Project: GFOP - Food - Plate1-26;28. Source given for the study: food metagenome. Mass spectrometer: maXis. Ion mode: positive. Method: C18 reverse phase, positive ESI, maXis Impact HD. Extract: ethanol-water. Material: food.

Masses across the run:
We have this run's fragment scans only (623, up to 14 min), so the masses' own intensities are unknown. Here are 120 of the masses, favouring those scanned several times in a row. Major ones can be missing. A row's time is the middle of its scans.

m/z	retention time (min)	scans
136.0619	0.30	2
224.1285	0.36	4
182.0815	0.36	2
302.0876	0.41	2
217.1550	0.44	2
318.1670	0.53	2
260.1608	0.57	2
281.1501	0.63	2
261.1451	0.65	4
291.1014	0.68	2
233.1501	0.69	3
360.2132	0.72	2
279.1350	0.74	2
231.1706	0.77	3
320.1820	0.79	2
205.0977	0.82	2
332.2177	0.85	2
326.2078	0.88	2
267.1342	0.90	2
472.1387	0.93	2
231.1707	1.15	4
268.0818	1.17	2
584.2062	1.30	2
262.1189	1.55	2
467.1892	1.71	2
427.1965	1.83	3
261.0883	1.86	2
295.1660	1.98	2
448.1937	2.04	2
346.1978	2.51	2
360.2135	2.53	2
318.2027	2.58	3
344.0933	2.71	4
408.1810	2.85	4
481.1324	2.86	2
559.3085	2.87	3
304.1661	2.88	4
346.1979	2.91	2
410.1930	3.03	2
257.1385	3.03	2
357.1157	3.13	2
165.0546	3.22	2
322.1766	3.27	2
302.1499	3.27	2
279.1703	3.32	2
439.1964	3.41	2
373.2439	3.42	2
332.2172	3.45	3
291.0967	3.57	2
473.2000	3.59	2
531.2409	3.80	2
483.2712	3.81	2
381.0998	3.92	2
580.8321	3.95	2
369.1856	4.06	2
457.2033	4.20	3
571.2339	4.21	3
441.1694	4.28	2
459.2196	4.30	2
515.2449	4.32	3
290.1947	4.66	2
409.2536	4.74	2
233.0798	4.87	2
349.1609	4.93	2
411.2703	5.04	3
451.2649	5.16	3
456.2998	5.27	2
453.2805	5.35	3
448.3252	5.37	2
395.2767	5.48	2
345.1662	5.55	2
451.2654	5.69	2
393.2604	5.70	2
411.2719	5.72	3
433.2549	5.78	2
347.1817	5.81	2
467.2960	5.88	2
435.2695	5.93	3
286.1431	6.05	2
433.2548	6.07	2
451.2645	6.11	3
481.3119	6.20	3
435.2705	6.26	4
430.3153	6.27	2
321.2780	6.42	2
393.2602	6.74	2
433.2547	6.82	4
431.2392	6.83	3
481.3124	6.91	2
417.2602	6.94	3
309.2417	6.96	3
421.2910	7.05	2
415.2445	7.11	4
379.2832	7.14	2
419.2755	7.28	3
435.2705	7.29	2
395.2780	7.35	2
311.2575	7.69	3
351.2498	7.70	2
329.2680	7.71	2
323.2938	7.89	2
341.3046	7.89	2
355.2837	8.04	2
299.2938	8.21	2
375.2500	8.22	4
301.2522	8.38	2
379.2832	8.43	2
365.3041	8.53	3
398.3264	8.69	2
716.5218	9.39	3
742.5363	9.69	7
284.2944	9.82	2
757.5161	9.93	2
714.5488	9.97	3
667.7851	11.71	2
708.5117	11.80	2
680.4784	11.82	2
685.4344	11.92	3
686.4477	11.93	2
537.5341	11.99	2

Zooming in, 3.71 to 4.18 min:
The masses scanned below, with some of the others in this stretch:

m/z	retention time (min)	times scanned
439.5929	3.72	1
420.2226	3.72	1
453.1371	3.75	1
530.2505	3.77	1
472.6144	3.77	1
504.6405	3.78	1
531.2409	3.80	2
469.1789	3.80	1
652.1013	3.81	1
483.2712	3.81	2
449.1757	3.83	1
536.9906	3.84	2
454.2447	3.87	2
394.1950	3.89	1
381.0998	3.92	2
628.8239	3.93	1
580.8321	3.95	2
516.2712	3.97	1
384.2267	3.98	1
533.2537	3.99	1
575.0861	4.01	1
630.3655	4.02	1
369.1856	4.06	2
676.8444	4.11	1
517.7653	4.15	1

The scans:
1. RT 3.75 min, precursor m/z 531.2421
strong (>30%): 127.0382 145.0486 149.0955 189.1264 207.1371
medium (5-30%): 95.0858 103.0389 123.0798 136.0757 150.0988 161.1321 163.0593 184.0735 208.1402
Ion C25H39O12+, likely [M+H]+ of C25H38O12; structure open.
Annotated peaks:
- m/z 207.1371 C13H19O2+
- m/z 189.1264 C13H17O+
- m/z 163.0593 C6H11O5+
- m/z 161.1321 C12H17+
- m/z 149.0955 C10H13O+
- m/z 145.0486 C6H9O4+
- m/z 127.0382 C6H7O3+
- m/z 123.0798 C8H11O+
- m/z 103.0389 C4H7O3+
- m/z 95.0858 C7H11+

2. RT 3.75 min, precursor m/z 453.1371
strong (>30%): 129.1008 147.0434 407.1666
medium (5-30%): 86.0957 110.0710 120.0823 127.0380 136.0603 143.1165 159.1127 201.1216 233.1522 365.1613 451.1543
By mass alone: 86.0957 C5H12N+. Often a marker: 86.0957 (leucine or isoleucine immonium); isomers are possible.

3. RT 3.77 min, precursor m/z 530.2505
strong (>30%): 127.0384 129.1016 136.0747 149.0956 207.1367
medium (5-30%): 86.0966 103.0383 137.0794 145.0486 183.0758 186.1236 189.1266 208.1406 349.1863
By mass alone: 103.0383 C4H7O3+, 86.0966 C5H12N+.

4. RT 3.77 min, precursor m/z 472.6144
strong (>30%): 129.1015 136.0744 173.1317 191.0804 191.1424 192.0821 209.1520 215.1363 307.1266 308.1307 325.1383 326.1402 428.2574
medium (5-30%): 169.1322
No annotation.

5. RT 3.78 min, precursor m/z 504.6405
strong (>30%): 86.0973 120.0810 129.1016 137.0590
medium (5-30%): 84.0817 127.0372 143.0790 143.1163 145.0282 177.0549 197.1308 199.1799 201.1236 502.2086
By mass alone: 120.0810 C8H10N+, 86.0973 C5H12N+, 84.0817 C5H10N+. Often a marker: 120.0810 (phenylalanine immonium), 86.0973 (leucine or isoleucine immonium), 84.0817 (lysine or pipecolate immonium); isomers are possible.

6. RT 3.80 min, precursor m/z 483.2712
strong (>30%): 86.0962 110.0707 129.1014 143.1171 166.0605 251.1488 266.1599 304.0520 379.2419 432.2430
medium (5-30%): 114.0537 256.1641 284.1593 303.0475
By mass alone: 86.0962 C5H12N+.

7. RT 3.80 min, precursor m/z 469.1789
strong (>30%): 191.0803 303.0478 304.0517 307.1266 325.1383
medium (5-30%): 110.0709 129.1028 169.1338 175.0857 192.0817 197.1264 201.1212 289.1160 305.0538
Best ion formula, uncertain: C21H29N2O10+. This scan alone may not settle the call.
Annotated peaks:
- m/z 325.1383 C15H21N2O6+
- m/z 303.0478 C10H11N2O9+
- m/z 197.1264 C10H17N2O2+
- m/z 191.0803 C10H11N2O2+
- m/z 175.0857 C10H11N2O+
- m/z 169.1338 C9H17N2O+
- m/z 129.1028 C6H13N2O+

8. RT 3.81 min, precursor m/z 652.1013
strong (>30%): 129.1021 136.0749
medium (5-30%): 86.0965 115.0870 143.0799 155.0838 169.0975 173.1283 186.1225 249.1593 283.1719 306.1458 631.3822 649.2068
By mass alone: 115.0870 C5H11N2O+, 86.0965 C5H12N+.

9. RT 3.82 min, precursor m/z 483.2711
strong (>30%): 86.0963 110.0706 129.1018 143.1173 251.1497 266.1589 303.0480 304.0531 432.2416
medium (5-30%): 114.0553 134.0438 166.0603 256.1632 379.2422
By mass alone: 114.0553 C5H8NO2+, 86.0963 C5H12N+.

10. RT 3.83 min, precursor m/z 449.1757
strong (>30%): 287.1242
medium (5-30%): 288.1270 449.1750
Ion C21H30NaO9+, likely [M+Na]+ of C21H30O9; structure open.
Annotated peaks:
- m/z 449.1750 precursor
- m/z 287.1242 C15H20NaO4+

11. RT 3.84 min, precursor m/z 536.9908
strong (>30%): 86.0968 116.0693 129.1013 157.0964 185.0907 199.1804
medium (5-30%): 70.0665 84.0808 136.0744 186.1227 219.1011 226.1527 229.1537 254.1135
By mass alone: 116.0693 C5H10NO2+, 86.0968 C5H12N+, 84.0808 C5H10N+, 70.0665 C4H8N+. Often a marker: 86.0968 (leucine or isoleucine immonium), 84.0808 (lysine or pipecolate immonium), 70.0665 (proline immonium); isomers are possible.

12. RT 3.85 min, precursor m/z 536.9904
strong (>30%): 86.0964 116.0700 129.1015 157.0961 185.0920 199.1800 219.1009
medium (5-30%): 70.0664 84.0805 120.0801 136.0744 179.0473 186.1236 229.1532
By mass alone: 116.0700 C5H10NO2+, 86.0964 C5H12N+, 84.0805 C5H10N+, 70.0664 C4H8N+. Often a marker: 86.0964 (leucine or isoleucine immonium), 84.0805 (lysine or pipecolate immonium), 70.0664 (proline immonium); isomers are possible.

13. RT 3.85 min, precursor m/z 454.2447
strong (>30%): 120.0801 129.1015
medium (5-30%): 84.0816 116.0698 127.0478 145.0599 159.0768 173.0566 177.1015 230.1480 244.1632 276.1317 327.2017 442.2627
By mass alone: 116.0698 C5H10NO2+, 84.0816 C5H10N+.

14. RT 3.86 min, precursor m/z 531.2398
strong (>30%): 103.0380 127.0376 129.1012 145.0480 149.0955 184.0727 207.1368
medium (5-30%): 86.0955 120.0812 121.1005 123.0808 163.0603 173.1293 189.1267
Losses from the precursor: C12H20O10 to 207.1368. By mass alone: 120.0812 C8H10N+, 103.0380 C4H7O3+, 86.0955 C5H12N+. Often a marker: 120.0812 (phenylalanine immonium); isomers are possible.

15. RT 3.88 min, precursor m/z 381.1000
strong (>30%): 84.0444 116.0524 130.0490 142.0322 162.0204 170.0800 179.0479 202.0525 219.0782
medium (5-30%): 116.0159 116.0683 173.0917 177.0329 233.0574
Ranked ion formulas (unconfirmed): C19H17N4O3S+ 0.08.

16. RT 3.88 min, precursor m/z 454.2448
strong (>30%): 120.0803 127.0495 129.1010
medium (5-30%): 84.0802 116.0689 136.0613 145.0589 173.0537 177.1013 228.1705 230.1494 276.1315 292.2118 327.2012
By mass alone: 116.0689 C5H10NO2+, 84.0802 C5H10N+. Often a marker: 84.0802 (lysine or pipecolate immonium); isomers are possible.

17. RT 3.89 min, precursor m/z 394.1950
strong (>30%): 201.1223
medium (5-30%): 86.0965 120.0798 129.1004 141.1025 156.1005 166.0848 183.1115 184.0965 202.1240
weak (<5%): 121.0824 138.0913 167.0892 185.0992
Tentatively Asp-Ile-Phe, CCC(C)C(NC(=O)C(N)CC(=O)O)C(=O)NC(Cc1ccccc1)C(=O)O or a related isomer (C19H27N3O6, [M+H]+).
Annotated peaks:
- m/z 201.1223 C9H17N2O3+
- m/z 184.0965 C9H14NO3+
- m/z 183.1115 C9H15N2O2+
- m/z 166.0848 C9H12NO2+
- m/z 156.1005 C8H14NO2+
- m/z 141.1025 C7H13N2O+
- m/z 138.0913 C8H12NO+
- m/z 120.0798 C8H10N+
- m/z 86.0965 C5H12N+

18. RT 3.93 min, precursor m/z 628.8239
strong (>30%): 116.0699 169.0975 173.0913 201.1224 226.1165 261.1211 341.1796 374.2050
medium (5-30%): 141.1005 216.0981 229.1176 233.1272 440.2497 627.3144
By mass alone: 116.0699 C5H10NO2+.

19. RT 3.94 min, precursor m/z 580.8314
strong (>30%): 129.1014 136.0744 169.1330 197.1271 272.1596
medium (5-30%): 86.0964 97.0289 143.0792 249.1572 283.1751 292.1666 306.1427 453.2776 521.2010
By mass alone: 86.0964 C5H12N+.

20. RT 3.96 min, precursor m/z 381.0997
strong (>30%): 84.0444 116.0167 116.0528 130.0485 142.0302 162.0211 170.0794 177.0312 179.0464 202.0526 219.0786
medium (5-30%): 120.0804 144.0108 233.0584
No annotation.

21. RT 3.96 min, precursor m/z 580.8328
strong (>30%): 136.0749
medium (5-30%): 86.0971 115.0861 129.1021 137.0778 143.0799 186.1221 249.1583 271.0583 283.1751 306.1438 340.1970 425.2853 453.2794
By mass alone: 115.0861 C5H11N2O+, 86.0971 C5H12N+.

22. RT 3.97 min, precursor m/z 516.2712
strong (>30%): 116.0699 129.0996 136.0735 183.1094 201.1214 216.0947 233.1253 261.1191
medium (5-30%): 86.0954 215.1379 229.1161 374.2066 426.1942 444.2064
Best ion formula, uncertain: C27H38N3O7+. Another ion of the same compound would help confirm this.
Annotated peaks:
- m/z 374.2066 C20H28N3O4+
- m/z 229.1161 C10H17N2O4+
- m/z 215.1379 C10H19N2O3+
- m/z 201.1214 C9H17N2O3+
- m/z 116.0699 C5H10NO2+
- m/z 86.0954 C5H12N+

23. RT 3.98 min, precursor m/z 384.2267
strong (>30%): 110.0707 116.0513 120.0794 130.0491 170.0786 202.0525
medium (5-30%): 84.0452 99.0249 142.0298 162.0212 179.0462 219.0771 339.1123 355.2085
By mass alone: 84.0452 C4H6NO+. Often a marker: 84.0452 (glutamate or glutamine fragment); isomers are possible.

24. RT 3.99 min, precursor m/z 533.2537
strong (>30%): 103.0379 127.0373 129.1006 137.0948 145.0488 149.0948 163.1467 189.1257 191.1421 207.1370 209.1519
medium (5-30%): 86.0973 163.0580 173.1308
Losses from the precursor: C12H20O10 to 209.1519. By mass alone: 103.0379 C4H7O3+, 86.0973 C5H12N+. Often a marker: 86.0973 (leucine or isoleucine immonium); isomers are possible.

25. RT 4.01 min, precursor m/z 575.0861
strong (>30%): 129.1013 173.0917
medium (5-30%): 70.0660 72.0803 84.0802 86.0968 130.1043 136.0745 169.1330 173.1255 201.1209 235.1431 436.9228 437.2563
By mass alone: 86.0968 C5H12N+, 84.0802 C5H10N+, 72.0803 C4H10N+, 70.0660 C4H8N+. Often a marker: 86.0968 (leucine or isoleucine immonium), 84.0802 (lysine or pipecolate immonium); isomers are possible.

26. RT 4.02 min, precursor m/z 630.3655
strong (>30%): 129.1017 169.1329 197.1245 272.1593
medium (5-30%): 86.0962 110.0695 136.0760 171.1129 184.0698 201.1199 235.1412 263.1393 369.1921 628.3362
Best ion formula, uncertain: C26H57NNaO14+. Another ion of the same compound would help confirm this.

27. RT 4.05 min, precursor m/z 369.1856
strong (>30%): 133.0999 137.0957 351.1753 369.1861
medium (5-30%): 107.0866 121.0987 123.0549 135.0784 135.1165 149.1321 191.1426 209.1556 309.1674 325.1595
Losses from the precursor: H2O to 351.1753, C2H4O2 to 309.1674. Ranked ion formulas (unconfirmed): C14H29N2O9+ 0.60; C17H30NaO7+ 0.31. Top candidate: [M+H]+ of C14H28N2O9. Assuming C14H29N2O9+: assigned product ions: 351.1753 C14H27N2O8+, 325.1595 C12H25N2O8+, 309.1674 C12H25N2O7+, 209.1556 C13H21O2+, 191.1426 C13H19O+, 149.1321 C11H17+, 137.0957 C9H13O+, 135.1165 C10H15+, 133.0999 C10H13+, 123.0549 C6H7N2O+, 121.0987 C4H13N2O2+, 107.0866 C8H11+.

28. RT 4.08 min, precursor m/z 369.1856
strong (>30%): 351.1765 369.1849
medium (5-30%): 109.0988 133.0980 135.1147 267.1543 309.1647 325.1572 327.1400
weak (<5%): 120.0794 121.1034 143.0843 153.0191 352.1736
Losses from the precursor: H2O to 351.1765, C3H6 to 327.1400, C2H4O2 to 309.1647.

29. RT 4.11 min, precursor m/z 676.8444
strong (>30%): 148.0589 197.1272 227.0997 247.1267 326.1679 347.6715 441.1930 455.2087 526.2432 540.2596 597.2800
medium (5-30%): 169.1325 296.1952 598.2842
Unknown.

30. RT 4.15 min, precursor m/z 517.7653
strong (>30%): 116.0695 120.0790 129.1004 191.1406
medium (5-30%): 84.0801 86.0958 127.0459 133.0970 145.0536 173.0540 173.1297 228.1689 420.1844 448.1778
By mass alone: 173.0540 C6H9N2O4+, 116.0695 C5H10NO2+, 86.0958 C5H12N+, 84.0801 C5H10N+. Often a marker: 86.0958 (leucine or isoleucine immonium), 84.0801 (lysine or pipecolate immonium); isomers are possible.

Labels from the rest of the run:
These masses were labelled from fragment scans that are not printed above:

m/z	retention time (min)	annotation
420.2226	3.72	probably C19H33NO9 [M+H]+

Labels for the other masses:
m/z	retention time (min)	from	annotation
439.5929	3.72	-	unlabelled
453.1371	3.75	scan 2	unlabelled
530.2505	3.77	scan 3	unlabelled
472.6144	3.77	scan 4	unlabelled
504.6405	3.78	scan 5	unlabelled
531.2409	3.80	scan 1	probably C25H38O12 [M+H]+
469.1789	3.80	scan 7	tentatively C21H29N2O10+
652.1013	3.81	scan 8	unlabelled
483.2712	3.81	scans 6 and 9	unlabelled
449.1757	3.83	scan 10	probably C21H30O9 [M+Na]+
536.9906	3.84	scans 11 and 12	unlabelled
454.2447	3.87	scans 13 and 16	unlabelled
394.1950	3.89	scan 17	tentatively Asp-Ile-Phe or an isomer, C19H27N3O6 [M+H]+
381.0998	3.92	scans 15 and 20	unlabelled
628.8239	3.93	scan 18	unlabelled
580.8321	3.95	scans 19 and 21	unlabelled
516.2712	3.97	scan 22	tentatively C27H38N3O7+
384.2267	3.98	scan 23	unlabelled
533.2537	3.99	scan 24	unlabelled
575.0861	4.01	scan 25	unlabelled
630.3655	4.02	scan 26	tentatively C26H57NNaO14+
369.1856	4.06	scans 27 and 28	unlabelled
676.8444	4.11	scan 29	unlabelled
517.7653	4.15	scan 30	unlabelled